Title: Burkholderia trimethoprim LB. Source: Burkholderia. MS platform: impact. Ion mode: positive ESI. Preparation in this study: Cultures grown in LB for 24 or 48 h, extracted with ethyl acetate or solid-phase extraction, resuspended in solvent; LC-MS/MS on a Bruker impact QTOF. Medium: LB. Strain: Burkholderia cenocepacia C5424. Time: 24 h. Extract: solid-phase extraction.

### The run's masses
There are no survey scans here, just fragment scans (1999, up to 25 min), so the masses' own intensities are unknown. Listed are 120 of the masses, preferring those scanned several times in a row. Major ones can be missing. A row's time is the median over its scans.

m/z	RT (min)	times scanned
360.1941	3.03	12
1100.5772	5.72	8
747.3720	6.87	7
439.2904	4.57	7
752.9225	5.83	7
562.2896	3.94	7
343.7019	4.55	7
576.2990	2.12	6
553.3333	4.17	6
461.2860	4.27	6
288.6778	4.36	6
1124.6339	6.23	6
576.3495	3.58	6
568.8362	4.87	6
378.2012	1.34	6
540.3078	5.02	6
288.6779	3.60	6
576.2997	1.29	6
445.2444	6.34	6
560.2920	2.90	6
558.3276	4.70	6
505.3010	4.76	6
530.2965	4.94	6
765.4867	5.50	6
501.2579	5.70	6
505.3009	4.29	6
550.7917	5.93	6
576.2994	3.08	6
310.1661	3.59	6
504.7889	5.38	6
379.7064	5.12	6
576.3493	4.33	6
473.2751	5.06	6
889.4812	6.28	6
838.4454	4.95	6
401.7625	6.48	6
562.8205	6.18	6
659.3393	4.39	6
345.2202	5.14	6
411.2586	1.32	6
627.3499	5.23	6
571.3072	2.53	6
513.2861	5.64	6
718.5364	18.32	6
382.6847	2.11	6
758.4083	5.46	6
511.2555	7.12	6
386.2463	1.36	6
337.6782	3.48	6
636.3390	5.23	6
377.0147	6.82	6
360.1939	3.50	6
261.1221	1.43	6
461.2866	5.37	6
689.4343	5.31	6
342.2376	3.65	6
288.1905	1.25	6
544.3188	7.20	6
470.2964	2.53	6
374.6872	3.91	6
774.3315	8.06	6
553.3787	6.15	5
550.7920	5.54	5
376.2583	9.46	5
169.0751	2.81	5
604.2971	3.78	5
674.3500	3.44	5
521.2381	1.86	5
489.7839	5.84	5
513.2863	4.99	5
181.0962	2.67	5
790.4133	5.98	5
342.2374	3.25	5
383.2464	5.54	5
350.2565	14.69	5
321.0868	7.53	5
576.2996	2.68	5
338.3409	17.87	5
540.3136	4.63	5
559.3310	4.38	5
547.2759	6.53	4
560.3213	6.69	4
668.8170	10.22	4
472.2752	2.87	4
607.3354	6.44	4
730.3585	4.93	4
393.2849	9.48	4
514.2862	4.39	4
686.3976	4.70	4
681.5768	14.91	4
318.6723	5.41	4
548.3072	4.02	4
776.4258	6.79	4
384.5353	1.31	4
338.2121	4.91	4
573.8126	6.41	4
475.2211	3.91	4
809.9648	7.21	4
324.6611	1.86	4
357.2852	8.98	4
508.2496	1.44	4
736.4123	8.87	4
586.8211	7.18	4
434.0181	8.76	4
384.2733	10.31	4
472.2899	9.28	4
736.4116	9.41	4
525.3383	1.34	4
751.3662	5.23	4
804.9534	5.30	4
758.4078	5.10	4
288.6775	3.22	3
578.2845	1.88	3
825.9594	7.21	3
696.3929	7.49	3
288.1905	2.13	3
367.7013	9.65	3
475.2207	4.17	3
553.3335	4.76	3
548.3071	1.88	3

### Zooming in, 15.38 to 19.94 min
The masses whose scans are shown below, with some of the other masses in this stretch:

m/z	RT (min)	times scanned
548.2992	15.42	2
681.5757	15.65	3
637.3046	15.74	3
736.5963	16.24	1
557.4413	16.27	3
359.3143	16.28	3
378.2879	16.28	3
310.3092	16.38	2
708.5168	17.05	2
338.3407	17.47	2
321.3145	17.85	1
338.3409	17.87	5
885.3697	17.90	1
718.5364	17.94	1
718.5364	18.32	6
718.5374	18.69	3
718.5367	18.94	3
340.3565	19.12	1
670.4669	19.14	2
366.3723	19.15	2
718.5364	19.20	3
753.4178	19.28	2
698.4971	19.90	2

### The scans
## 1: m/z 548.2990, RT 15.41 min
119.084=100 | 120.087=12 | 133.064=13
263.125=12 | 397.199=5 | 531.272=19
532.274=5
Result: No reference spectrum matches. No confident formula. Mass differences fit NH3 to 531.272.

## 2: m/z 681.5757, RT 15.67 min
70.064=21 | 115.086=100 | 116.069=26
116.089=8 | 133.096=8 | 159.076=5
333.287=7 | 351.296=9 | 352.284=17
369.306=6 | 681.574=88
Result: [M+H]+ of C40H76N2O6; a weak lead is CCCCCCCCCCCCCC(CC(=O)NC(CCCN)C(=O)O)OC(=O)CC(O)CCCCCCCC1CC1CCCCCC or something close to it. Class: Carboxylic acids and derivatives.
Peaks: 681.574 C40H77N2O6+ (precursor); 352.284 C21H38NO3+; 351.296 C21H39N2O2+; 333.287 C21H37N2O+; 159.076 C6H11N2O3+; 133.096 C5H13N2O2+; 116.069 C5H10NO2+; 115.086 C5H11N2O+; 70.064 C4H8N+

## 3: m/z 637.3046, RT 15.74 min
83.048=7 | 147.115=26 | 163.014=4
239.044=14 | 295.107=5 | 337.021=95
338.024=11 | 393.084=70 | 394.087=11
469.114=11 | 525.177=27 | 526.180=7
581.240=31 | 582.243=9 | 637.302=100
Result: Best ion formula, uncertain: C33H51O8P2+.
Peaks: 637.302 C33H51O8P2+ (precursor); 581.240 C29H43O8P2+ loss of C4H8; 525.177 C25H35O8P2+; 469.114 C21H27O8P2+; 393.084 C15H23O8P2+; 337.021 C11H15O8P2+; 163.014 C5H8O4P+; 147.115 C11H15+; 83.048 C5H7O+
Ranked candidates for C33H50O8P2 [M+H]+: CC(C)(C)c1ccc(OP2(=O)OCC3(CO2)COP(=O)(Oc2ccc(C(C)(C)C)cc2C(C)(C)C)OC3)c(C(C)(C)C)c1 0.47; none of these 0.53

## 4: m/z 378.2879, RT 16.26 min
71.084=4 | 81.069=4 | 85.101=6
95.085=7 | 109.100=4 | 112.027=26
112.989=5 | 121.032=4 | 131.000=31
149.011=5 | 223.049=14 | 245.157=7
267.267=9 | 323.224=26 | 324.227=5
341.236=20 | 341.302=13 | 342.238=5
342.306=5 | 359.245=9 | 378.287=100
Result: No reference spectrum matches. No confident formula. Small ions: 109.100 C8H13+, 95.085 C7H11+, 85.101 C6H13+, 81.069 C6H9+, 71.084 C5H11+.

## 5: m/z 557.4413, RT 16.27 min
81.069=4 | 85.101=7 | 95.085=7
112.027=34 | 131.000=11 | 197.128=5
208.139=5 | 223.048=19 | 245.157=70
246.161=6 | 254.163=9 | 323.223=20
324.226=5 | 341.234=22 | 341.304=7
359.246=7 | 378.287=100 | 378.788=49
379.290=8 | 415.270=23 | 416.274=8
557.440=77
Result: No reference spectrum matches. No confident formula. Small ions: 95.085 C7H11+, 85.101 C6H13+.

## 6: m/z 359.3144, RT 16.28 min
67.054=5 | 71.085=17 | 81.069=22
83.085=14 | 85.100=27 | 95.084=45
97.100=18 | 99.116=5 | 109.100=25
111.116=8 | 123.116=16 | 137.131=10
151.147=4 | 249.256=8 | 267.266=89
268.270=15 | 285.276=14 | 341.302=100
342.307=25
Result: Tentative: MG 18:0 (C21H42O4, [M+H]+).
Peaks: 341.302 C21H41O3+ loss of H2O; 285.276 C18H37O2+ loss of C3H6O2; 267.266 C18H35O+ loss of C3H8O3; 249.256 C18H33+; 151.147 C11H19+; 137.131 C10H17+; 123.116 C9H15+; 111.116 C8H15+; 109.100 C8H13+; 99.116 C7H15+; 97.100 C7H13+; 95.084 C7H11+; 85.100 C6H13+; 83.085 C6H11+; 81.069 C6H9+; 71.085 C5H11+; 67.054 C5H7+

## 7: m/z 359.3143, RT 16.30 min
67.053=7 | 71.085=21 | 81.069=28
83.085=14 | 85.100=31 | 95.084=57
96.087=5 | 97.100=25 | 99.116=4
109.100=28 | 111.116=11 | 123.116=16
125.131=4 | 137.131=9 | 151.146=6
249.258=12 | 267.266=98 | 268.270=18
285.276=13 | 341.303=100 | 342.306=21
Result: Tentative: MG 18:0 (C21H42O4, [M+H]+).
Peaks: 341.303 C21H41O3+ loss of H2O; 285.276 C18H37O2+ loss of C3H6O2; 267.266 C18H35O+ loss of C3H8O3; 249.258 C18H33+; 151.146 C11H19+; 137.131 C10H17+; 125.131 C9H17+; 123.116 C9H15+; 111.116 C8H15+; 109.100 C8H13+; 99.116 C7H15+; 97.100 C7H13+; 95.084 C7H11+; 85.100 C6H13+; 83.085 C6H11+; 81.069 C6H9+; 71.085 C5H11+; 67.053 C5H7+

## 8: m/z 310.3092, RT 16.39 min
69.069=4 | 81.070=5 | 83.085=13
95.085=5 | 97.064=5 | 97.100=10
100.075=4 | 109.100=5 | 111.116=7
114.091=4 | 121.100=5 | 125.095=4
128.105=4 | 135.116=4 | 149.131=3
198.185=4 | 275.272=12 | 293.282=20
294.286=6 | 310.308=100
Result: Likely formula C20H39NO ([M+H]+, ion C20H40NO+).
Peaks: 310.308 C20H40NO+ (precursor); 293.282 C20H37O+ loss of NH3; 275.272 C20H35+ loss of H2O + NH3; 198.185 C12H24NO+; 149.131 C11H17+; 135.116 C10H15+; 128.105 C7H14NO+; 125.095 C8H13O+; 121.100 C9H13+; 114.091 C6H12NO+; 111.116 C8H15+; 109.100 C8H13+; 100.075 C5H10NO+; 97.100 C7H13+; 97.064 C6H9O+; 95.085 C7H11+; 83.085 C6H11+; 81.070 C6H9+; 69.069 C5H9+

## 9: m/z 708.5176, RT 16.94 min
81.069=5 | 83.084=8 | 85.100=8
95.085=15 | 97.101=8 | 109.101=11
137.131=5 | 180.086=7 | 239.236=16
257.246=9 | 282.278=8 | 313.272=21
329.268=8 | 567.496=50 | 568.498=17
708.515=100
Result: Lipid PE 32:0;O (C37H74NO9P, [M+H]+); chains and positions are not fixed.
Peaks: 708.515 C37H75NO9P+ (precursor); 567.496 C35H67O5+; 329.268 C19H37O4+; 313.272 C19H37O3+; 282.278 C18H36NO+; 257.246 C16H33O2+; 239.236 C16H31O+; 180.086 C6H14NO5+; 137.131 C10H17+; 109.101 C8H13+; 97.101 C7H13+; 95.085 C7H11+; 85.100 C6H13+; 83.084 C6H11+; 81.069 C6H9+

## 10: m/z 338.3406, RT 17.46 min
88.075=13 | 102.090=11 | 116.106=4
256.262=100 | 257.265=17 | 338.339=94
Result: [M+H]+ of C22H43NO; probably N-cyclohexylhexadecanamide, CCCCCCCCCCCCCCCC(=O)NC1CCCCC1 or a near isomer. Class: Fatty Acyls.
Peaks: 338.339 C22H44NO+ (precursor); 256.262 C16H34NO+ loss of C6H10; 116.106 C6H14NO+; 102.090 C5H12NO+; 88.075 C4H10NO+

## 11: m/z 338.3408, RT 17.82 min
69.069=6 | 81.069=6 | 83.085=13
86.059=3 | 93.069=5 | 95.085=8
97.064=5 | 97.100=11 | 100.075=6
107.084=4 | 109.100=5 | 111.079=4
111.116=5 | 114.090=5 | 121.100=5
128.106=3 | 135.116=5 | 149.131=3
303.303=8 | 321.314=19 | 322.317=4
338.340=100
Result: Likely formula C22H43NO ([M+H]+, ion C22H44NO+). Class: Fatty Acyls.
Peaks: 338.340 C22H44NO+ (precursor); 321.314 C22H41O+ loss of NH3; 303.303 C22H39+ loss of H2O + NH3; 149.131 C11H17+; 135.116 C10H15+; 128.106 C7H14NO+; 121.100 C9H13+; 114.090 C6H12NO+; 111.116 C8H15+; 111.079 C7H11O+; 109.100 C8H13+; 107.084 C8H11+; 100.075 C5H10NO+; 97.100 C7H13+; 97.064 C6H9O+; 95.085 C7H11+; 93.069 C7H9+; 86.059 C4H8NO+; 83.085 C6H11+; 81.069 C6H9+; 69.069 C5H9+

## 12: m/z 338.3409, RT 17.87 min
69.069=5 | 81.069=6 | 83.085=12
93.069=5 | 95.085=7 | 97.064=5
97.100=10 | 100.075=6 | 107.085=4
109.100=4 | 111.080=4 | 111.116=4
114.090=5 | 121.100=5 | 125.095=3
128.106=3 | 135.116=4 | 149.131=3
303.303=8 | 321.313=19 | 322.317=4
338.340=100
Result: C22H43NO, seen as [M+H]+: FA 22:1 amide.
Peaks: 338.340 C22H44NO+ (precursor); 321.313 C22H41O+ loss of NH3; 303.303 C22H39+ loss of H2O + NH3; 149.131 C11H17+; 135.116 C10H15+; 128.106 C7H14NO+; 125.095 C8H13O+; 121.100 C9H13+; 114.090 C6H12NO+; 111.116 C8H15+; 111.080 C7H11O+; 109.100 C8H13+; 107.085 C8H11+; 100.075 C5H10NO+; 97.100 C7H13+; 97.064 C6H9O+; 95.085 C7H11+; 93.069 C7H9+; 83.085 C6H11+; 81.069 C6H9+

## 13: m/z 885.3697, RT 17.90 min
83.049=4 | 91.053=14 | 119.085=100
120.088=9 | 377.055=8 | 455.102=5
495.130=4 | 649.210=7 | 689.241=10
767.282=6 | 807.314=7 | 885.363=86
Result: [M+H]+ of C53H58O8P2; best candidate, uncertain: CC(C)(c1ccccc1)c1ccc(OP2(=O)OCC3(CO2)COP(=O)(Oc2ccc(C(C)(C)c4ccccc4)cc2C(C)(C)c2ccccc2)OC3)c(C(C)(C)c2ccccc2)c1. A better scan would help confirm this.
Peaks: 885.363 C53H59O8P2+ (precursor); 807.314 C47H53O8P2+ loss of C6H6; 119.085 C9H11+; 91.053 C7H7+; 83.049 C5H7O+
Ranked candidates for C53H58O8P2 [M+H]+: CC(C)(c1ccccc1)c1ccc(OP2(=O)OCC3(CO2)COP(=O)(Oc2ccc(C(C)(C)c4ccccc4)cc2C(C)(C)c2ccccc2)OC3)c(C(C)(C)c2ccccc2)c1 0.50; none of these 0.50

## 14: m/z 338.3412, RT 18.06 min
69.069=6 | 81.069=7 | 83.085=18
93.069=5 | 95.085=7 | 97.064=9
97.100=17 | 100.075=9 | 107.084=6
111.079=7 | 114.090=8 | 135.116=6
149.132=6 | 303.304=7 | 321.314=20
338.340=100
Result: Level 3: C22H43NO | [M+H]+ | FA 22:1 amide or isomer.
Peaks: 338.340 C22H44NO+ (precursor); 321.314 C22H41O+ loss of NH3; 303.304 C22H39+ loss of H2O + NH3; 149.132 C11H17+; 135.116 C10H15+; 114.090 C6H12NO+; 107.084 C8H11+; 100.075 C5H10NO+; 97.100 C7H13+; 95.085 C7H11+; 93.069 C7H9+; 83.085 C6H11+; 81.069 C6H9+; 69.069 C5H9+

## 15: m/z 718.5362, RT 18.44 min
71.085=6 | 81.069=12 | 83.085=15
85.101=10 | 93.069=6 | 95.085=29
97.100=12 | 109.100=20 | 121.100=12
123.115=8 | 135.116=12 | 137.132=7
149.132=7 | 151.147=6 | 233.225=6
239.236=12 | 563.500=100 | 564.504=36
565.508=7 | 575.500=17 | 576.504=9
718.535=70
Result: Probably PE 34:1, C39H76NO8P, as [M+H]+.
Peaks: 718.535 C39H77NO8P+ (precursor); 576.504 C33H71NO4P+; 575.500 C37H67O4+; 563.500 C36H67O4+; 239.236 C16H31O+; 233.225 C17H29+; 151.147 C11H19+; 149.132 C11H17+; 137.132 C10H17+; 135.116 C10H15+; 123.115 C9H15+; 121.100 C9H13+; 109.100 C8H13+; 97.100 C7H13+; 95.085 C7H11+; 93.069 C7H9+; 85.101 C6H13+; 83.085 C6H11+; 81.069 C6H9+; 71.085 C5H11+

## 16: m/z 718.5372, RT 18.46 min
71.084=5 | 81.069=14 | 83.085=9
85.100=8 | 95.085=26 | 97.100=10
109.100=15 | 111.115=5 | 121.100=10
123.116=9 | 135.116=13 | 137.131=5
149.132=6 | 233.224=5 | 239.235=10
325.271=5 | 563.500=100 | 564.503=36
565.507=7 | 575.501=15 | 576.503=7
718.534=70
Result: Composition C39H77NO8P+; not identified further. Class: Glycerophospholipids.
Peaks: 718.534 C39H77NO8P+ (precursor); 575.501 C37H67O4+; 563.500 C36H67O4+; 325.271 C20H37O3+; 239.235 C16H31O+; 233.224 C17H29+; 149.132 C11H17+; 137.131 C10H17+; 135.116 C10H15+; 123.116 C9H15+; 121.100 C9H13+; 111.115 C8H15+; 109.100 C8H13+; 97.100 C7H13+; 95.085 C7H11+; 85.100 C6H13+; 83.085 C6H11+; 81.069 C6H9+; 71.084 C5H11+

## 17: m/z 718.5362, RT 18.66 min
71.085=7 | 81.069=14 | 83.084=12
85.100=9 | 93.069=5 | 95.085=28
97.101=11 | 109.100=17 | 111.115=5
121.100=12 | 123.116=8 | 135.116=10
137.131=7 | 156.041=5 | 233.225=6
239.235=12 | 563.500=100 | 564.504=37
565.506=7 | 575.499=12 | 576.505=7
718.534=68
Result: Composition C39H77NO8P+; not identified further. Class: Glycerophospholipids.
Peaks: 718.534 C39H77NO8P+ (precursor); 576.505 C33H71NO4P+; 575.499 C37H67O4+; 563.500 C36H67O4+; 239.235 C16H31O+; 233.225 C17H29+; 156.041 C3H11NO4P+; 137.131 C10H17+; 135.116 C10H15+; 123.116 C9H15+; 121.100 C9H13+; 111.115 C8H15+; 109.100 C8H13+; 97.101 C7H13+; 95.085 C7H11+; 93.069 C7H9+; 85.100 C6H13+; 83.084 C6H11+; 81.069 C6H9+; 71.085 C5H11+

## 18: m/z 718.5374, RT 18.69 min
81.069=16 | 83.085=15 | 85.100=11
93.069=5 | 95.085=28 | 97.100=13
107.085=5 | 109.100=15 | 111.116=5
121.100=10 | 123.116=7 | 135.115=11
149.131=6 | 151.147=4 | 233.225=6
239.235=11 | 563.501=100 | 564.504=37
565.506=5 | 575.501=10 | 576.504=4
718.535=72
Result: Composition C39H77NO8P+; not identified further.
Peaks: 718.535 C39H77NO8P+ (precursor); 575.501 C37H67O4+; 563.501 C36H67O4+; 239.235 C16H31O+; 233.225 C17H29+; 151.147 C11H19+; 149.131 C11H17+; 135.115 C10H15+; 123.116 C9H15+; 121.100 C9H13+; 111.116 C8H15+; 109.100 C8H13+; 107.085 C8H11+; 97.100 C7H13+; 95.085 C7H11+; 93.069 C7H9+; 85.100 C6H13+; 83.085 C6H11+; 81.069 C6H9+

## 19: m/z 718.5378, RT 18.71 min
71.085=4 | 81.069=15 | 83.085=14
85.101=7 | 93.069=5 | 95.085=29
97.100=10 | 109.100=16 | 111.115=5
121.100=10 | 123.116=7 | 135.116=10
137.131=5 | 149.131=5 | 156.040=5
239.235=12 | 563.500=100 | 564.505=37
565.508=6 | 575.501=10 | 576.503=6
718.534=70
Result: Composition C39H77NO8P+; not identified further.
Peaks: 718.534 C39H77NO8P+ (precursor); 575.501 C37H67O4+; 563.500 C36H67O4+; 239.235 C16H31O+; 156.040 C3H11NO4P+; 149.131 C11H17+; 137.131 C10H17+; 135.116 C10H15+; 123.116 C9H15+; 121.100 C9H13+; 111.115 C8H15+; 109.100 C8H13+; 97.100 C7H13+; 95.085 C7H11+; 93.069 C7H9+; 85.101 C6H13+; 83.085 C6H11+; 81.069 C6H9+; 71.085 C5H11+

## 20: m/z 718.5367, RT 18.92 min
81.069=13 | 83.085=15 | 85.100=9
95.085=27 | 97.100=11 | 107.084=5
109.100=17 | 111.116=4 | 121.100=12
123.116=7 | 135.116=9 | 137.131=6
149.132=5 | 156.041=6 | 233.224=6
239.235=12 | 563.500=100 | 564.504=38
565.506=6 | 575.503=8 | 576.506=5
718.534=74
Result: Composition C39H77NO8P+; not identified further.
Peaks: 718.534 C39H77NO8P+ (precursor); 576.506 C33H71NO4P+; 575.503 C37H67O4+; 563.500 C36H67O4+; 239.235 C16H31O+; 233.224 C17H29+; 156.041 C3H11NO4P+; 149.132 C11H17+; 137.131 C10H17+; 135.116 C10H15+; 123.116 C9H15+; 121.100 C9H13+; 111.116 C8H15+; 109.100 C8H13+; 107.084 C8H11+; 97.100 C7H13+; 95.085 C7H11+; 85.100 C6H13+; 83.085 C6H11+; 81.069 C6H9+

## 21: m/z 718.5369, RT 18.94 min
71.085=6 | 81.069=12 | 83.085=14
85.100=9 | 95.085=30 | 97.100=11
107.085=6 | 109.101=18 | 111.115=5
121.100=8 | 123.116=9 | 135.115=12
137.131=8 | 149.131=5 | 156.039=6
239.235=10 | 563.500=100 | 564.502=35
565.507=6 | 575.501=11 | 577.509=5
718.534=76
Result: Composition C39H77NO8P+; not identified further. Class: Glycerophospholipids.
Peaks: 718.534 C39H77NO8P+ (precursor); 575.501 C37H67O4+; 563.500 C36H67O4+; 239.235 C16H31O+; 149.131 C11H17+; 137.131 C10H17+; 135.115 C10H15+; 123.116 C9H15+; 121.100 C9H13+; 111.115 C8H15+; 109.101 C8H13+; 107.085 C8H11+; 97.100 C7H13+; 95.085 C7H11+; 85.100 C6H13+; 83.085 C6H11+; 81.069 C6H9+; 71.085 C5H11+

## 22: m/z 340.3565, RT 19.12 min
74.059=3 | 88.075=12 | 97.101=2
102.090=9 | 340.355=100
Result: Best ion formula, uncertain: C22H46NO+.
Peaks: 340.355 C22H46NO+ (precursor); 102.090 C5H12NO+; 97.101 C7H13+; 88.075 C4H10NO+; 74.059 C3H8NO+
Ranked candidates for C22H45NO [M+H]+: Docosanamide, CCCCCCCCCCCCCCCCCCCCCC(N)=O 0.24; none of these 0.76

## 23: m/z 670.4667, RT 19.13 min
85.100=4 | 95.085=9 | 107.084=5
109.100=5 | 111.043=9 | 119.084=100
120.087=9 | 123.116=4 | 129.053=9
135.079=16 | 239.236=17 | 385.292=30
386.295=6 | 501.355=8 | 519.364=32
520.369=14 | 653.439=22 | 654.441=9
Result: Best ion formula, uncertain: C40H64NO7+.
Peaks: 653.439 C40H61O7+ loss of NH3; 519.364 C31H51O6+; 501.355 C31H49O5+; 385.292 C22H41O5+; 239.236 C16H31O+; 135.079 C9H11O+; 129.053 C6H9O3+; 123.116 C9H15+; 119.084 C9H11+; 111.043 C6H7O2+; 109.100 C8H13+; 107.084 C8H11+; 95.085 C7H11+; 85.100 C6H13+
Ranked candidates for C40H60O7 [M+NH4]+: CCCCCCCCCCCCCCCC(=O)OCC(O)C1OC(c2ccc(C)c(C)c2)OC2COC(c3ccc(C)c(C)c3)OC21 (in silico) 0.11; CCCCCCCCCCCCCCCC(=O)OC(CO)C1OC(c2ccc(C)c(C)c2)OC2COC(c3ccc(C)c(C)c3)OC21 (in silico) 0.03; none of these 0.86

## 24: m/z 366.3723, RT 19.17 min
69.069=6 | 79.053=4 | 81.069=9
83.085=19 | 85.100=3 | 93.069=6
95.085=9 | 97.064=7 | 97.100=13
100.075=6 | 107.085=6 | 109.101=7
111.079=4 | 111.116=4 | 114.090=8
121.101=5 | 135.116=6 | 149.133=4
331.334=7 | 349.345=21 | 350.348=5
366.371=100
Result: Likely formula C24H47NO ([M+H]+, ion C24H48NO+). Class: Fatty Acyls.
Peaks: 366.371 C24H48NO+ (precursor); 349.345 C24H45O+ loss of NH3; 331.334 C24H43+ loss of H2O + NH3; 149.133 C11H17+; 135.116 C10H15+; 121.101 C9H13+; 114.090 C6H12NO+; 111.116 C8H15+; 111.079 C7H11O+; 109.101 C8H13+; 107.085 C8H11+; 100.075 C5H10NO+; 97.100 C7H13+; 97.064 C6H9O+; 95.085 C7H11+; 93.069 C7H9+; 85.100 C6H13+; 83.085 C6H11+; 81.069 C6H9+; 79.053 C6H7+; 69.069 C5H9+

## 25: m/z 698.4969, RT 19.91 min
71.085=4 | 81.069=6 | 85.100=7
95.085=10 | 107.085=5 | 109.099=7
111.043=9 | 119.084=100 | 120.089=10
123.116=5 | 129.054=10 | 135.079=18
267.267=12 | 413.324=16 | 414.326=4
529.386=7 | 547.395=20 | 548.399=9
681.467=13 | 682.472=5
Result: Best ion formula, uncertain: C42H68NO7+.
Peaks: 681.467 C42H65O7+ loss of NH3; 547.395 C33H55O6+; 529.386 C33H53O5+; 413.324 C24H45O5+; 267.267 C18H35O+; 135.079 C9H11O+; 129.054 C6H9O3+; 123.116 C9H15+; 119.084 C9H11+; 111.043 C6H7O2+; 109.099 C8H13+; 107.085 C8H11+; 95.085 C7H11+; 85.100 C6H13+; 81.069 C6H9+; 71.085 C5H11+
Ranked candidates for C42H64O7 [M+NH4]+: CCCCCCCCCCCCCCCCCC(=O)OCC(O)C1OC(c2ccc(C)c(C)c2)OC2COC(c3ccc(C)c(C)c3)OC21 0.33; none of these 0.67

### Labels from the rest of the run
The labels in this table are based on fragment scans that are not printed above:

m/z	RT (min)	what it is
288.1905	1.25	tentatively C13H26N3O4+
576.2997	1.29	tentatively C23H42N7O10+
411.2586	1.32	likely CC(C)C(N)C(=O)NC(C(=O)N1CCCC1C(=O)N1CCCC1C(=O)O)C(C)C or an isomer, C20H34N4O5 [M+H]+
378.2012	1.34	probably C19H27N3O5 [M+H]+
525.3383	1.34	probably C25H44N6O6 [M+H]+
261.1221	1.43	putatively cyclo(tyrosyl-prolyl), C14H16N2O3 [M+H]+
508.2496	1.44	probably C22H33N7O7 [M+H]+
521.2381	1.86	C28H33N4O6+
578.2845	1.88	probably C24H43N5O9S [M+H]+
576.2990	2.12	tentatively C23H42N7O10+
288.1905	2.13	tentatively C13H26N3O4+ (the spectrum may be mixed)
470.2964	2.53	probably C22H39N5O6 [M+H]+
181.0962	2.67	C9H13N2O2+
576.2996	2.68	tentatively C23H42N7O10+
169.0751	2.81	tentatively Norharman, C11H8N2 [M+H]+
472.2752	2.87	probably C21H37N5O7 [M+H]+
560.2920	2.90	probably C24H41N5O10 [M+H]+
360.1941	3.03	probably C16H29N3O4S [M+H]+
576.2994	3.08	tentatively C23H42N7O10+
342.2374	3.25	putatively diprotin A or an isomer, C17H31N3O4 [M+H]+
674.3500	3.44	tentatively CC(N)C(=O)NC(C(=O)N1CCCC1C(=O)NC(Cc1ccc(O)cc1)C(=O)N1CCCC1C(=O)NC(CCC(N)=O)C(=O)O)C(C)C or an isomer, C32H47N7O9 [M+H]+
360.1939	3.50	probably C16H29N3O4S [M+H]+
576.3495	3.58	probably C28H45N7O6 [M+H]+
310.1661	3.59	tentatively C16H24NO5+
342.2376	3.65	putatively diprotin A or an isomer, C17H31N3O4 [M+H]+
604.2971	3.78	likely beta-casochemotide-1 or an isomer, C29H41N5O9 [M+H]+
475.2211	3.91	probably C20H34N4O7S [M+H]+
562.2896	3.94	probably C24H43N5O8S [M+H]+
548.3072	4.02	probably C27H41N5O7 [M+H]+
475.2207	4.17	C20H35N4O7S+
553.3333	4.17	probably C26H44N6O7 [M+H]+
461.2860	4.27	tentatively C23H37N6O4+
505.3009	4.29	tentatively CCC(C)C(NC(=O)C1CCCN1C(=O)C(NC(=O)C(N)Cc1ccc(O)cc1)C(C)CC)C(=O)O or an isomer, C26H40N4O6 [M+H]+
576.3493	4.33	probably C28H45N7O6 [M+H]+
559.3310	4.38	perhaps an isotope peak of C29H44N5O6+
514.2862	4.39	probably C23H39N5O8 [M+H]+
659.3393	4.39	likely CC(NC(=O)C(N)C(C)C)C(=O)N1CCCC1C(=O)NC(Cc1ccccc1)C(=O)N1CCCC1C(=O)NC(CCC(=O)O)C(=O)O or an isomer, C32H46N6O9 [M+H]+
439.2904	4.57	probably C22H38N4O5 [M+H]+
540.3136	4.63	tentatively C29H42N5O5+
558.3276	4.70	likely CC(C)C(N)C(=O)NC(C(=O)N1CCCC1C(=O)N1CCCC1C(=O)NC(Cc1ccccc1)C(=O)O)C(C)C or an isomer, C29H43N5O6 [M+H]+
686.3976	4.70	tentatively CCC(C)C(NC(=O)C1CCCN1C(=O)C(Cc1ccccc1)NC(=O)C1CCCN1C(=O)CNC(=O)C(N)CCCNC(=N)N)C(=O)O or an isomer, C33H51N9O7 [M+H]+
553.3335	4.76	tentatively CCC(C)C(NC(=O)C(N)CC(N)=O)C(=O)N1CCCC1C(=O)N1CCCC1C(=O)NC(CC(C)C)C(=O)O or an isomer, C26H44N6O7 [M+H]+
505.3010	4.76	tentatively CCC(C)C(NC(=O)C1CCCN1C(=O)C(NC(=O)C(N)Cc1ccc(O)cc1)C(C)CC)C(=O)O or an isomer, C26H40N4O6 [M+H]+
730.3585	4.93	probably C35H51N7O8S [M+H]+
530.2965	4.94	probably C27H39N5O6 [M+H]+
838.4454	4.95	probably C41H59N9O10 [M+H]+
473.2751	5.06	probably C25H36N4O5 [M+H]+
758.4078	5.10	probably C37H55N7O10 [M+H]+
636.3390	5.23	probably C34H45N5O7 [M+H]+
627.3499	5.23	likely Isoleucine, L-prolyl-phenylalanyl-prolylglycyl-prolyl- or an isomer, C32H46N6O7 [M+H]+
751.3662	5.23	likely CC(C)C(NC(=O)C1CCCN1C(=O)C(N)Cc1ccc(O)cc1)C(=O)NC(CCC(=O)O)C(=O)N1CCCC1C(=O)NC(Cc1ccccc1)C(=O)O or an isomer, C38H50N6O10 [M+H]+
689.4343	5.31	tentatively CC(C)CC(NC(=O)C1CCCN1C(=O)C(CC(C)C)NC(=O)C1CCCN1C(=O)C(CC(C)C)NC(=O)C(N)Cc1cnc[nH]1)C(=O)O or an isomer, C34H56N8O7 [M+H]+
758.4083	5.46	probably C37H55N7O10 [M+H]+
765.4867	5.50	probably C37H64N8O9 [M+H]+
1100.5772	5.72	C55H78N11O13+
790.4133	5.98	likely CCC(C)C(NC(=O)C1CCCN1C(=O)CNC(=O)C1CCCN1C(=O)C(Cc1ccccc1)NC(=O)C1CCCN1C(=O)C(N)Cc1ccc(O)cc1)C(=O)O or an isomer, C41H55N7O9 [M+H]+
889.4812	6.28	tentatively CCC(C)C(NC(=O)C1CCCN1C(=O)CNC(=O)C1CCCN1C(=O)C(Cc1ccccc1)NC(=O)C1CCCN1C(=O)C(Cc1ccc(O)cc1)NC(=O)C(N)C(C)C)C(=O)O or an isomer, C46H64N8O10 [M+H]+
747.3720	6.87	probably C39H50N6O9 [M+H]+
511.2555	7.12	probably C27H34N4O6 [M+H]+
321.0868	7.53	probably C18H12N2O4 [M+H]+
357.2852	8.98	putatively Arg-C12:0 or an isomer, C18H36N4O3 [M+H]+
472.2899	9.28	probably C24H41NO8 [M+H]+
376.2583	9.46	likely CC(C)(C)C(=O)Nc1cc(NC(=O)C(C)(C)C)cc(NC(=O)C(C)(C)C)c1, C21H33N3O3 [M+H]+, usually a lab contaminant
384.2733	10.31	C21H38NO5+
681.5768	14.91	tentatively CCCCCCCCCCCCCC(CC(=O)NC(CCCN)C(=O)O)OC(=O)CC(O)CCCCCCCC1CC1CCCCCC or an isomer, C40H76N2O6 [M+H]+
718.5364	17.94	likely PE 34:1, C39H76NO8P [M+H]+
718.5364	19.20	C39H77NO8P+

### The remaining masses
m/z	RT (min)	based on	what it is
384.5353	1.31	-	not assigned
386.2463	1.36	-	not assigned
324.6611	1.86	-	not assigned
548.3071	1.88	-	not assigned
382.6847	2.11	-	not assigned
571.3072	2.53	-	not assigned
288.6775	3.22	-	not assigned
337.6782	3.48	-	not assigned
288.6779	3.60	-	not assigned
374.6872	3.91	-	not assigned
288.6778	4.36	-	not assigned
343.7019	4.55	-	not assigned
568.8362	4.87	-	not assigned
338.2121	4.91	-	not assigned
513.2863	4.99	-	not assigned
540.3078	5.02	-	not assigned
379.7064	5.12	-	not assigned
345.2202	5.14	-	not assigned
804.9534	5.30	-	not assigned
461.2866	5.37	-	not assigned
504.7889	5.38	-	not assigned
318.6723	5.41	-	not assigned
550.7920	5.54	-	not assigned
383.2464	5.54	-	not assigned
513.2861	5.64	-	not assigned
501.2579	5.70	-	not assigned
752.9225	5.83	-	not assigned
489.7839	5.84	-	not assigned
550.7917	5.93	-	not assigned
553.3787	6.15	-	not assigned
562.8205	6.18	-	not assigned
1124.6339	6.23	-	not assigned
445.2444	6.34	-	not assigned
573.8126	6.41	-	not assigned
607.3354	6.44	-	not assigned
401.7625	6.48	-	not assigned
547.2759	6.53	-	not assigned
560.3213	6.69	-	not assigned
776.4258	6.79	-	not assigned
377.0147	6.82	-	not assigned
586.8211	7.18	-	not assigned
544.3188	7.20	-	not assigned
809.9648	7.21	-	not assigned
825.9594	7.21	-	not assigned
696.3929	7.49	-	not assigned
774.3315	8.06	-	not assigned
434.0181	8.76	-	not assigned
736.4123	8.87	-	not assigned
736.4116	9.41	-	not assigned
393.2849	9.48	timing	probably [M+NH4]+ of the molecule that gives 376.2583 (C21H33N3O3), usually a lab contaminant
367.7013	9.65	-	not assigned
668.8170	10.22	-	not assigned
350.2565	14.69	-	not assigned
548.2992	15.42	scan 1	not assigned
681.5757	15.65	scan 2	tentatively CCCCCCCCCCCCCC(CC(=O)NC(CCCN)C(=O)O)OC(=O)CC(O)CCCCCCCC1CC1CCCCCC or an isomer, C40H76N2O6 [M+H]+
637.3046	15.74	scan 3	tentatively C33H51O8P2+
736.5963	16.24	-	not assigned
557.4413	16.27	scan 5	not assigned
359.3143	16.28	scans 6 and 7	tentatively MG 18:0 or an isomer, C21H42O4 [M+H]+
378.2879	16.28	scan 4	not assigned
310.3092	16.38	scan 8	probably C20H39NO [M+H]+
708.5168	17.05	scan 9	PE 32:0;O, C37H74NO9P [M+H]+
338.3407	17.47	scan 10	likely N-cyclohexylhexadecanamide or an isomer, C22H43NO [M+H]+, usually a lab contaminant
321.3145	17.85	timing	probably [M+H-NH3]+ of the molecule that gives 338.3409 (putatively FA 22:1 amide), usually a lab contaminant
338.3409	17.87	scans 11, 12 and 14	putatively FA 22:1 amide, C22H43NO [M+H]+, usually a lab contaminant
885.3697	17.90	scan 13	tentatively CC(C)(c1ccccc1)c1ccc(OP2(=O)OCC3(CO2)COP(=O)(Oc2ccc(C(C)(C)c4ccccc4)cc2C(C)(C)c2ccccc2)OC3)c(C(C)(C)c2ccccc2)c1, C53H58O8P2 [M+H]+, usually a lab contaminant
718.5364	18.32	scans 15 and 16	likely PE 34:1, C39H76NO8P [M+H]+
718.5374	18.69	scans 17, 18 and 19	C39H77NO8P+
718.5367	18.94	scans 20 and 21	C39H77NO8P+
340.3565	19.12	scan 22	tentatively C22H46NO+
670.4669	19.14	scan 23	tentatively C40H64NO7+
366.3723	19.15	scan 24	probably C24H47NO [M+H]+
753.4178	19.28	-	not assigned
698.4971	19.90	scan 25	tentatively C42H68NO7+

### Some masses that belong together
- At 9.46 min, 2 masses probably come from one molecule, likely CC(C)(C)C(=O)Nc1cc(NC(=O)C(C)(C)C)cc(NC(=O)C(C)(C)C)c1 (C21H33N3O3), usually a lab contaminant: 376.2583 [M+H]+ and 393.2849 [M+NH4]+.
- At 17.87 min, 2 masses probably come from one molecule, putatively FA 22:1 amide (C22H43NO), usually a lab contaminant: 338.3409 [M+H]+ and 321.3145 [M+H-NH3]+.